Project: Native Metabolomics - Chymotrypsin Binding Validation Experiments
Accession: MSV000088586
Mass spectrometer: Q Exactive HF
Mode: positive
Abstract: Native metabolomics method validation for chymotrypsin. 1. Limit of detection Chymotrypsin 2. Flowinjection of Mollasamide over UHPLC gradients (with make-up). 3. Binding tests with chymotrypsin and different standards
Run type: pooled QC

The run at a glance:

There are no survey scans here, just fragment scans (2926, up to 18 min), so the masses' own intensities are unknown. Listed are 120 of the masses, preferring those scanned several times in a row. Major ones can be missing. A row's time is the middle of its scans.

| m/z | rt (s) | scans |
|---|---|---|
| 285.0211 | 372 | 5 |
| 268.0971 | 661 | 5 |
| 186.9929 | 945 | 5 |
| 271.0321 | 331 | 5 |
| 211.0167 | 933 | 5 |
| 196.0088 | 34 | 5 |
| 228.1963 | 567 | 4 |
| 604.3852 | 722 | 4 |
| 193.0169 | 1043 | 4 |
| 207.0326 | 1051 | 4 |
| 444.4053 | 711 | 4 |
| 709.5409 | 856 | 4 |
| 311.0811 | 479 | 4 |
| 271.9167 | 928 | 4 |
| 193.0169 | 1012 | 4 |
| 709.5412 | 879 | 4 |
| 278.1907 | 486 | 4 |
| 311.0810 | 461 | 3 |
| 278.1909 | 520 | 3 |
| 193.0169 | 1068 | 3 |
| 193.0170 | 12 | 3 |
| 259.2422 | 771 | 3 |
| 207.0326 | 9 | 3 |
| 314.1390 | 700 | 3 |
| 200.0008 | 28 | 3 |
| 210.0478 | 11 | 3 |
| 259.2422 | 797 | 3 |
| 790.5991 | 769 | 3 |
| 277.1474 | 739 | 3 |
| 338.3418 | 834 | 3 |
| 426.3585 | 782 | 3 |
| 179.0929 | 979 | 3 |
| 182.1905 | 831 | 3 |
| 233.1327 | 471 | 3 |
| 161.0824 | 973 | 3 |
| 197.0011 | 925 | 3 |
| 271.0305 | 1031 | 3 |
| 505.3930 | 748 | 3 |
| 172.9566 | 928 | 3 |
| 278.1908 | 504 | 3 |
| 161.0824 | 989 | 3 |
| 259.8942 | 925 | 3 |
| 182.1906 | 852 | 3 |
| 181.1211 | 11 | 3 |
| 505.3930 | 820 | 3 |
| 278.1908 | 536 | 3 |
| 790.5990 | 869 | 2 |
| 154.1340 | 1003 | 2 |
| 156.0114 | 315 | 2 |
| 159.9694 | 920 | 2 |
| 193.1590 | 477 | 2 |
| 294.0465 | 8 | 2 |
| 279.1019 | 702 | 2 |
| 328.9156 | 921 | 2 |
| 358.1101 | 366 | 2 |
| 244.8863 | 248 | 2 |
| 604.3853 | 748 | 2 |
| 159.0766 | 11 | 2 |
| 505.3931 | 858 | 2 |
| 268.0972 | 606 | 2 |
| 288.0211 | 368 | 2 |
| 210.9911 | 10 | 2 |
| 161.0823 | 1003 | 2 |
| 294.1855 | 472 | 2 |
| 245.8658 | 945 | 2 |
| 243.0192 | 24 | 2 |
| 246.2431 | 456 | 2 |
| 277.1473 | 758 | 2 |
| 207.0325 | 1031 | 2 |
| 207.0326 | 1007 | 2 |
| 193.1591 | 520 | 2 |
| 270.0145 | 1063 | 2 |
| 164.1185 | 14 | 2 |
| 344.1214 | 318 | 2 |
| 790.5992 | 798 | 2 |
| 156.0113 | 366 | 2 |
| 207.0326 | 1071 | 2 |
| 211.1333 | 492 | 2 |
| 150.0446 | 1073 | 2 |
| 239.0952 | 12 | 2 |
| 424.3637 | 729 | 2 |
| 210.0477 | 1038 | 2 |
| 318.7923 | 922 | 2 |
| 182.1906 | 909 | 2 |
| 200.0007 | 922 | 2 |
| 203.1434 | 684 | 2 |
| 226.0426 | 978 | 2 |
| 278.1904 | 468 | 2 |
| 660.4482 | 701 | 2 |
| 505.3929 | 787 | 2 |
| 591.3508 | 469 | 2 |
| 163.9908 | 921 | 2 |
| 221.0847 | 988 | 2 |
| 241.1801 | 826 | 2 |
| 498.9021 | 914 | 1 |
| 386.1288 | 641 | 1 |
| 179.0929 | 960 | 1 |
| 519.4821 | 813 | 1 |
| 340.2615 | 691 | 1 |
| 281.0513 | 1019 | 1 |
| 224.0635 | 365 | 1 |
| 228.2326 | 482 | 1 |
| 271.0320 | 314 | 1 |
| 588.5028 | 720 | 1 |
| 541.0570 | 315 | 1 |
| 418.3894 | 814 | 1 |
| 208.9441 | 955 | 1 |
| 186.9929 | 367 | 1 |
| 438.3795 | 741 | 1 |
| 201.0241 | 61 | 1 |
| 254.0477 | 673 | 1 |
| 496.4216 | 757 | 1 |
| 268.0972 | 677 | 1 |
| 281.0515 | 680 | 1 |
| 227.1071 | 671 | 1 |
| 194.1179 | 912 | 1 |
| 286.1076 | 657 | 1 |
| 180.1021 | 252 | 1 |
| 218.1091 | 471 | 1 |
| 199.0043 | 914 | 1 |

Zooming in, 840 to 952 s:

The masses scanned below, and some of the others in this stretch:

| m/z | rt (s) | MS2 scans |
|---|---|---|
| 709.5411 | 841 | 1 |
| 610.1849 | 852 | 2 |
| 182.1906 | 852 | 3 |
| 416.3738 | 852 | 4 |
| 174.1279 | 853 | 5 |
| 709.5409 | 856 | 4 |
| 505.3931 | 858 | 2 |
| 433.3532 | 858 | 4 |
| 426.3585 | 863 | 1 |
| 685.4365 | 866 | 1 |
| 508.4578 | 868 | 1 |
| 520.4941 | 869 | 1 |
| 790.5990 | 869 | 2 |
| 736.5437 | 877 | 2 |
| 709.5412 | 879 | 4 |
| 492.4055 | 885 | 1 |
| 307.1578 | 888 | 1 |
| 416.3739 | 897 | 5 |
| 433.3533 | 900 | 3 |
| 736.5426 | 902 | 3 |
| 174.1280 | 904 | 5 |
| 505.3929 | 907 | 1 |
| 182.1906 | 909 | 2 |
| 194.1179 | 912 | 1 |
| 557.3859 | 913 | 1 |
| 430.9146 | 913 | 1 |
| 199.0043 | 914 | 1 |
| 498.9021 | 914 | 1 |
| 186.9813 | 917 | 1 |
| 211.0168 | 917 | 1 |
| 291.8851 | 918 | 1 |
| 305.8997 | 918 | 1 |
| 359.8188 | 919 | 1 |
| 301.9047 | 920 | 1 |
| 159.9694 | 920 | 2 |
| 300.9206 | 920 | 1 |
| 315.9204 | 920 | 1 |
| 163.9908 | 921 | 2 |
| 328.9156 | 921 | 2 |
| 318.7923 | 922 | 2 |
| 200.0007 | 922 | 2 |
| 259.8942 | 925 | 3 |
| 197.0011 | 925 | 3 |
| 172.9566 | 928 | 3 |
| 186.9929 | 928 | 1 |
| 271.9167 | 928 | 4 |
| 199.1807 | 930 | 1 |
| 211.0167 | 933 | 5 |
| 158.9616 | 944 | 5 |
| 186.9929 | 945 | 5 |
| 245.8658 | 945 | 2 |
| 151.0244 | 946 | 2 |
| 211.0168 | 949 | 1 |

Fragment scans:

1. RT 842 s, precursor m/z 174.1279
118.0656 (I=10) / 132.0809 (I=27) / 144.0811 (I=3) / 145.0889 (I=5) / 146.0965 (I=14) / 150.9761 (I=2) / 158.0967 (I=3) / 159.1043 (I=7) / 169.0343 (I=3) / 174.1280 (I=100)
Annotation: [M+H]+ of C12H15N. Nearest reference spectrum 2,2,4-Trimethyl-1,2-dihydroquinoline, CC1=CC(C)(C)Nc2ccccc21; the fit is partial, so an isomer is as likely. Class: Organoheterocyclic compounds > Quinolines and derivatives.
Annotated peaks: 118.0656 C8H8N+ loss of C4H8 | 132.0809 C9H10N+ loss of C3H6 | 144.0811 C10H10N+ loss of C2H6 | 145.0889 C10H11N+• | 158.0967 C11H12N+ loss of CH4 | 159.1043 C11H13N+• | 174.1280 C12H16N+ precursor

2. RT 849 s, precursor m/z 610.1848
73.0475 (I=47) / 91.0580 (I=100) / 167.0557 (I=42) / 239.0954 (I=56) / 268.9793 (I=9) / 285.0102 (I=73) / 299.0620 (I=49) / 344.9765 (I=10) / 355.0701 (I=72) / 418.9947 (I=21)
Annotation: Reads as siloxane background ion.

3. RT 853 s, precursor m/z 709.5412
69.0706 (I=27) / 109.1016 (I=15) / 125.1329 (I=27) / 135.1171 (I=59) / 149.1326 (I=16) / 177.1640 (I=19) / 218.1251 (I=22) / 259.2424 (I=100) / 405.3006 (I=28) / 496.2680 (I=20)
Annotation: Ion formula probably C45H73O6+.
Annotated peaks: 69.0706 C5H9+ | 109.1016 C8H13+ | 125.1329 C9H17+ | 135.1171 C10H15+ | 149.1326 C11H17+ | 177.1640 C13H21+ | 259.2424 C19H31+ | 405.3006 C25H41O4+

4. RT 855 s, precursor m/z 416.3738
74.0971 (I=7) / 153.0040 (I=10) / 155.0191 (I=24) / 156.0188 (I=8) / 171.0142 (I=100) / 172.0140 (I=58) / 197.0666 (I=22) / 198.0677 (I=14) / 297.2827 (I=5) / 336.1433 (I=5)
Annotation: Ion formula probably C24H50NO4+. Much of the strong signal is not assigned to this ion.

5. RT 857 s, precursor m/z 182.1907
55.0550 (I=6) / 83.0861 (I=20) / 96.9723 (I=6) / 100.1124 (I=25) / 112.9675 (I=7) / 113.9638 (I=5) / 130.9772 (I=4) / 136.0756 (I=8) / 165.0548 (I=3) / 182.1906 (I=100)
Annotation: Ion formula C12H24N+; adduct and structure open.
Annotated peaks: 55.0550 C4H7+ | 83.0861 C6H11+ loss of C6H13N | 100.1124 C6H14N+ loss of C6H10 | 182.1906 C12H24N+ precursor

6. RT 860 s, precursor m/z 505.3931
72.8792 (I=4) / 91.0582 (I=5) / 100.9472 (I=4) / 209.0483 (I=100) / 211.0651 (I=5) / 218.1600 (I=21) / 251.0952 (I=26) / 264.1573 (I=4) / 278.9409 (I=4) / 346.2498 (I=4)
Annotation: Tentative formulas, best first: C28H57O5S+ 0.19. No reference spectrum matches.

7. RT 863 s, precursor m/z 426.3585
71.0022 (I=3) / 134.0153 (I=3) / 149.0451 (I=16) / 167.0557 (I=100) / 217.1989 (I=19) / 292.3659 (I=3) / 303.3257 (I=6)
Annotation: Reads as siloxane background ion.

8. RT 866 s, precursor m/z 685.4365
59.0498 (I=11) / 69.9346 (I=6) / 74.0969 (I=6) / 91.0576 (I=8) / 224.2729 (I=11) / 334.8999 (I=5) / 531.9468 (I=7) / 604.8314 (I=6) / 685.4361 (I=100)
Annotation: Ion formula C42H63NaO4P+; adduct and structure open. This ion alone may not settle the call.

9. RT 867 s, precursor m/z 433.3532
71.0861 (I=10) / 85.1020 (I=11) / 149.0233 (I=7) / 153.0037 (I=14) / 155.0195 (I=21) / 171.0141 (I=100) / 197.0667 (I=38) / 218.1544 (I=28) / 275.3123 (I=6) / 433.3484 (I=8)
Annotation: By mass alone: 85.1020 C6H13+, 71.0861 C5H11+. Formula: undetermined. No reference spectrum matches.

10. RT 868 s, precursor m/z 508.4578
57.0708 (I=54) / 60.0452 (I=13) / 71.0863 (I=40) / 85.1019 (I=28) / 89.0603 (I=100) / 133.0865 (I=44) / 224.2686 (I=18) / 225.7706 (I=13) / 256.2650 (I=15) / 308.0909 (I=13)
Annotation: Ion C28H62NO6+, likely [M+NH4]+ of C28H58O6; structure open. Class: Organooxygen compounds.
Ranked candidates for C28H58O6 [M+NH4]+: 2-[2-[2-[2-(2-octadecoxyethoxy)ethoxy]ethoxy]ethoxy]ethanol, CCCCCCCCCCCCCCCCCCOCCOCCOCCOCCOCCO (49%) | none of these (51%)
Annotated peaks: 57.0708 C4H9+ | 71.0863 C5H11+ | 85.1019 C6H13+ | 256.2650 C16H34NO+

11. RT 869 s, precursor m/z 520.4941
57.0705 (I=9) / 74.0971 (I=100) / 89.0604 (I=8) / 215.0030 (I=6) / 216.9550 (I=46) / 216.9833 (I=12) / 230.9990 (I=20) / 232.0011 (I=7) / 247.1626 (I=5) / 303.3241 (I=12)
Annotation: By mass alone: 89.0604 C4H9O2+, 74.0971 C4H12N+, 57.0705 C4H9+. Formula: undetermined. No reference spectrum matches.

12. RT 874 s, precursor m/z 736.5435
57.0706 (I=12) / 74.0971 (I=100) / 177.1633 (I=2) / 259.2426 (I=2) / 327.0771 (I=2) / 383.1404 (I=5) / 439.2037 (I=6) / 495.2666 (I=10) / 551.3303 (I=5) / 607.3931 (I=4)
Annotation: By mass alone: 74.0971 C4H12N+, 57.0706 C4H9+. Formula: undetermined. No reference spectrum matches.

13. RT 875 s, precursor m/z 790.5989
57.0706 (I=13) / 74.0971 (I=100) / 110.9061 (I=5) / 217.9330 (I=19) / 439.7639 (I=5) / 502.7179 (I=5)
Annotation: By mass alone: 74.0971 C4H12N+, 57.0706 C4H9+. Formula: undetermined. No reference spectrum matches.

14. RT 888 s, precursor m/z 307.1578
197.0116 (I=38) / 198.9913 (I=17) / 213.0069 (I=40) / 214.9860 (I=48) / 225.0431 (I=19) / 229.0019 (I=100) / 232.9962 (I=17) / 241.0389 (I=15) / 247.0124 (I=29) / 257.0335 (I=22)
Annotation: Formula: undetermined. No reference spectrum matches.

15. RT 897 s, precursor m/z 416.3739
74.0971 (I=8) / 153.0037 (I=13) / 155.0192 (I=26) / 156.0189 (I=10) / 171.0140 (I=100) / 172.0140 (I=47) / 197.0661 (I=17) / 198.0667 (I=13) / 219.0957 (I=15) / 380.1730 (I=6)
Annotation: Ion formula probably C24H50NO4+. Much of the strong signal is not assigned to this ion.

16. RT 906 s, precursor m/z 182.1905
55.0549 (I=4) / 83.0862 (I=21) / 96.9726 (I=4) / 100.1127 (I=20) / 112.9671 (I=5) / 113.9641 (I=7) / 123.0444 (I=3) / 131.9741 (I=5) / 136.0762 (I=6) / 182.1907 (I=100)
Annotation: Ion formula probably C12H24N+. The call may need more than this one scan.
Annotated peaks: 55.0549 C4H7+ | 83.0862 C6H11+ loss of C6H13N | 100.1127 C6H14N+ loss of C6H10 | 182.1907 C12H24N+ precursor

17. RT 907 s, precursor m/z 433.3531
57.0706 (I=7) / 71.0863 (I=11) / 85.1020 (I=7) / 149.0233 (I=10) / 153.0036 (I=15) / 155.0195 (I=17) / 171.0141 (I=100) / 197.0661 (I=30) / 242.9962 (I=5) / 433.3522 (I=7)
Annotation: By mass alone: 85.1020 C6H13+, 71.0863 C5H11+, 57.0706 C4H9+. Formula: undetermined. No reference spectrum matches.

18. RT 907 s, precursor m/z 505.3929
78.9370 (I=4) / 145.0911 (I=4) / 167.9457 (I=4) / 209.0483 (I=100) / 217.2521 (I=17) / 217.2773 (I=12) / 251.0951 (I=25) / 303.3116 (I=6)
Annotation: Tentative formulas, best first: C28H57O5S+ 0.14. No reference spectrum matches.

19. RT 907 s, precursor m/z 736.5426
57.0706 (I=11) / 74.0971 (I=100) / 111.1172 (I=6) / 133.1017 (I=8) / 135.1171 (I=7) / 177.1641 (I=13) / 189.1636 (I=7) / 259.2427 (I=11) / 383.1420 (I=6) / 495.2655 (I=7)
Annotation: By mass alone: 135.1171 C10H15+, 133.1017 C10H13+, 111.1172 C8H15+, 74.0971 C4H12N+, 57.0706 C4H9+. Formula: undetermined. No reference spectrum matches.

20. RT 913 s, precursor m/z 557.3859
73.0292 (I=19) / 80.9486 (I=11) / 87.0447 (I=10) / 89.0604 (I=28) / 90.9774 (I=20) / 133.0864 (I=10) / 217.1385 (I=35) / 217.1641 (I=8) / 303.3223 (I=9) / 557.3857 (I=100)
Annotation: By mass alone: 133.0864 C6H13O3+, 89.0604 C4H9O2+, 87.0447 C4H7O2+, 73.0292 C3H5O2+. Formula: undetermined. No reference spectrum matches.

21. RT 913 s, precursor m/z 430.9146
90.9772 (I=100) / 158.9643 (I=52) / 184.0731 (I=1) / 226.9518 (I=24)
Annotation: Reads as salt cluster ion.

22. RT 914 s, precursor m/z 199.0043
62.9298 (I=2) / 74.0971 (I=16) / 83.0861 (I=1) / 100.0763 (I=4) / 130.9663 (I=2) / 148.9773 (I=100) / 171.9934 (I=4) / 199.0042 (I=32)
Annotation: Reads as inorganic or metal-containing ion.

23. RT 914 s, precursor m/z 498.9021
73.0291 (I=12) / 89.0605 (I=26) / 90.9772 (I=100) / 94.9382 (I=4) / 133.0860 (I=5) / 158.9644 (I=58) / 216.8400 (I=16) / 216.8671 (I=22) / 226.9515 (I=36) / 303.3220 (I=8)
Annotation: Reads as salt cluster ion.

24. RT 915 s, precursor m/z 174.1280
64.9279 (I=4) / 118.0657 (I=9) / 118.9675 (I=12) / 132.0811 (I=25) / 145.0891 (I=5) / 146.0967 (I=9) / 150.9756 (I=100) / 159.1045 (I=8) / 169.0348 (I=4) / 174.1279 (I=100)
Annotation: Ion formula C12H16N+; adduct and structure open.

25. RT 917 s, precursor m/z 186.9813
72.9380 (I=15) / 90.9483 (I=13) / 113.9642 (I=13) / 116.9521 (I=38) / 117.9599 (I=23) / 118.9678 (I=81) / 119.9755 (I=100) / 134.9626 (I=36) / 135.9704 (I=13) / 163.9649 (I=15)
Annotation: Reads as inorganic or metal-containing ion.

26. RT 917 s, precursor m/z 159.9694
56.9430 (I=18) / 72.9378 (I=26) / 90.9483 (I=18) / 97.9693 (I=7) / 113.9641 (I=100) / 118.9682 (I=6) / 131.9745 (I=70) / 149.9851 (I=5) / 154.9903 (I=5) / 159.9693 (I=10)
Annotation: Reads as inorganic or metal-containing ion.

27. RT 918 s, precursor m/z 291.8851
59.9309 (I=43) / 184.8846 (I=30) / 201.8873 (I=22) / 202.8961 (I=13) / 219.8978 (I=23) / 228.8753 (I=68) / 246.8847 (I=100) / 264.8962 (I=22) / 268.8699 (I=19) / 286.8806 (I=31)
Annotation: Reads as inorganic or metal-containing ion.

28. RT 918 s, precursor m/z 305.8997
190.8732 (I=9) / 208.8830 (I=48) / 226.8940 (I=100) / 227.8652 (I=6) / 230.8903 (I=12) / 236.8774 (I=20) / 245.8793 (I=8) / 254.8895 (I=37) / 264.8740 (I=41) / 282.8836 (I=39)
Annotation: Reads as inorganic or metal-containing ion.

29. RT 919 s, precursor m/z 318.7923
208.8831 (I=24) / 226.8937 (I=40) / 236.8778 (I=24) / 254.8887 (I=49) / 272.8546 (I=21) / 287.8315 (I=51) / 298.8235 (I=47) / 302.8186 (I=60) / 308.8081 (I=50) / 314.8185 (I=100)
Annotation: Reads as inorganic or metal-containing ion.

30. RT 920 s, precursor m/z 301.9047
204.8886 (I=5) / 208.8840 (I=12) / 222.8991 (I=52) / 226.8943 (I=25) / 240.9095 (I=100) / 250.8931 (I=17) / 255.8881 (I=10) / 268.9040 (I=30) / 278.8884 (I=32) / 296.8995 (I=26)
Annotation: Reads as inorganic or metal-containing ion.

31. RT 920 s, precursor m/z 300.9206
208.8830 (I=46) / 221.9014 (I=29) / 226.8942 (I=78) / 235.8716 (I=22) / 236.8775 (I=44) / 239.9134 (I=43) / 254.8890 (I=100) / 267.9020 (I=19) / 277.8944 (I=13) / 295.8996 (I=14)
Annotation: Reads as inorganic or metal-containing ion.

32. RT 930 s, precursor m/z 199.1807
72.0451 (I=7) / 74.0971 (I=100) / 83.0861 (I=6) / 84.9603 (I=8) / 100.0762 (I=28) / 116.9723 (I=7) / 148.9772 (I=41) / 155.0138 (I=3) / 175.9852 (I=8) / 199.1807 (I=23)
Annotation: Ion formula probably C11H23N2O+. The call may need more than this one scan.
Ranked candidates for C11H22N2O [M+H]+: 3-cyclohexyl-1,1-diethylurea, CCN(CC)C(=O)NC1CCCCC1 (14%) | none of these (86%)
Annotated peaks: 72.0451 C3H6NO+ | 74.0971 C4H12N+ | 83.0861 C6H11+ | 100.0762 C5H10NO+ loss of C6H13N | 199.1807 C11H23N2O+ precursor

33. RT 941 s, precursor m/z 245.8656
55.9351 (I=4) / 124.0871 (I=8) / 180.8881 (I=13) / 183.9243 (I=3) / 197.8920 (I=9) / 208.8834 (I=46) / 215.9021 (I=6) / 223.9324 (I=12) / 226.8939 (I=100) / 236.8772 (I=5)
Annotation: Reads as inorganic or metal-containing ion.

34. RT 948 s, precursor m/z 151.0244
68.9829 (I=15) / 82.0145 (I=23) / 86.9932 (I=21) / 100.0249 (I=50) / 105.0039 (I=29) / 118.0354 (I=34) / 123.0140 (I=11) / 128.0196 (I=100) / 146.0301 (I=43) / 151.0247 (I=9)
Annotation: Reads as inorganic or metal-containing ion. A better scan would help confirm this.

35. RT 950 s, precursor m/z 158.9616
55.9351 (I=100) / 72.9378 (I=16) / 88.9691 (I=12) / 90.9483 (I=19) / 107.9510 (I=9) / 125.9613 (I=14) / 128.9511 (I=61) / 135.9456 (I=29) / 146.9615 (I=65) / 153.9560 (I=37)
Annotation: Reads as salt cluster ion.

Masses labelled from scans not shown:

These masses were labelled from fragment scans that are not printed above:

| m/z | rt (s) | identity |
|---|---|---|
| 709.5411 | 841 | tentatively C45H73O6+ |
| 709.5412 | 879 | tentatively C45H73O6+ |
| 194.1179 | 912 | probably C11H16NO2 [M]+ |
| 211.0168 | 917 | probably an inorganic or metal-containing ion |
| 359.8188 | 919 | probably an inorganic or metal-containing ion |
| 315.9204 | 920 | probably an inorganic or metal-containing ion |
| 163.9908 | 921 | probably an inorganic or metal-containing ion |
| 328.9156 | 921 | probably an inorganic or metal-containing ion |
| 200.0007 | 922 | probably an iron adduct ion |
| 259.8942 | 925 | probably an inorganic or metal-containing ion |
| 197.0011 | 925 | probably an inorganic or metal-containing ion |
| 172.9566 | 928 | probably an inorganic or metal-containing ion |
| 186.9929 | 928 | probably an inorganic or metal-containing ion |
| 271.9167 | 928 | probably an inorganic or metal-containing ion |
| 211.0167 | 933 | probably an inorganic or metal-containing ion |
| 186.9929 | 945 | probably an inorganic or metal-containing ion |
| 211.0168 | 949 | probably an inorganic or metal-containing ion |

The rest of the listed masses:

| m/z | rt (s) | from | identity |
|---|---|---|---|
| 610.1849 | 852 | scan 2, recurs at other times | probably a siloxane background ion (perhaps background, or a peak's tail) |
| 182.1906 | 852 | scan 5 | C12H24N+ |
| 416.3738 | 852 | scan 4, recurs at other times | tentatively C24H50NO4+ (the spectrum may be mixed) (perhaps background, or a peak's tail) |
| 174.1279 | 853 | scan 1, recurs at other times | tentatively 2,2,4-Trimethyl-1,2-dihydroquinoline or an isomer, C12H15N [M+H]+, usually a lab contaminant (perhaps background, or a peak's tail) |
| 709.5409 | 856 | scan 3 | tentatively C45H73O6+ |
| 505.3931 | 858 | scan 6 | unassigned |
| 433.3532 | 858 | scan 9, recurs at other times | unassigned (perhaps background, or a peak's tail) |
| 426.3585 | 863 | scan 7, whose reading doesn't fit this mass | unassigned |
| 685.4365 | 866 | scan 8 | probably C42H63NaO4P+ |
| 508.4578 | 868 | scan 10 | probably C28H58O6 [M+NH4]+ |
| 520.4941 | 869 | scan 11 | unassigned |
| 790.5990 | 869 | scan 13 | unassigned |
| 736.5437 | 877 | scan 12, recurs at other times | unassigned (perhaps background, or a peak's tail) |
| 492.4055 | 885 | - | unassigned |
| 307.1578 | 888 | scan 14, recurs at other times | unassigned (perhaps background, or a peak's tail) |
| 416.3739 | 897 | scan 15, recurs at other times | tentatively C24H50NO4+ (the spectrum may be mixed) (perhaps background, or a peak's tail) |
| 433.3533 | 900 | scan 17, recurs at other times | unassigned (perhaps background, or a peak's tail) |
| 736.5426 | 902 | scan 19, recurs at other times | unassigned (perhaps background, or a peak's tail) |
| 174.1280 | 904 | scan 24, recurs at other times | probably C12H16N+ (perhaps background, or a peak's tail) |
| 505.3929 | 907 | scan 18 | unassigned |
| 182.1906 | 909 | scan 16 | tentatively C12H24N+ |
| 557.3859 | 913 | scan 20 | unassigned |
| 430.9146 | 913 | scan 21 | probably a salt cluster ion |
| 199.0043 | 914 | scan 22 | probably an inorganic or metal-containing ion |
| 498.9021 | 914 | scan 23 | probably a salt cluster ion |
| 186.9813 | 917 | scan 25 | probably an inorganic or metal-containing ion |
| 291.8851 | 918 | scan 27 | probably an inorganic or metal-containing ion |
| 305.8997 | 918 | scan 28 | probably an inorganic or metal-containing ion |
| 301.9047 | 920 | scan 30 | probably an inorganic or metal-containing ion |
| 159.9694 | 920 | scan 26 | probably an inorganic or metal-containing ion |
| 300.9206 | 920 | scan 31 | probably an inorganic or metal-containing ion |
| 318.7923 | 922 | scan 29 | probably an inorganic or metal-containing ion |
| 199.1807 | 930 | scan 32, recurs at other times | tentatively C11H23N2O+ (perhaps background, or a peak's tail) |
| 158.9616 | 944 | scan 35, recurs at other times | probably a salt cluster ion (perhaps background, or a peak's tail) |
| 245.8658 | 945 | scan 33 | probably an inorganic or metal-containing ion |
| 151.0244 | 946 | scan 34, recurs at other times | probably an inorganic or metal-containing ion (perhaps background, or a peak's tail) |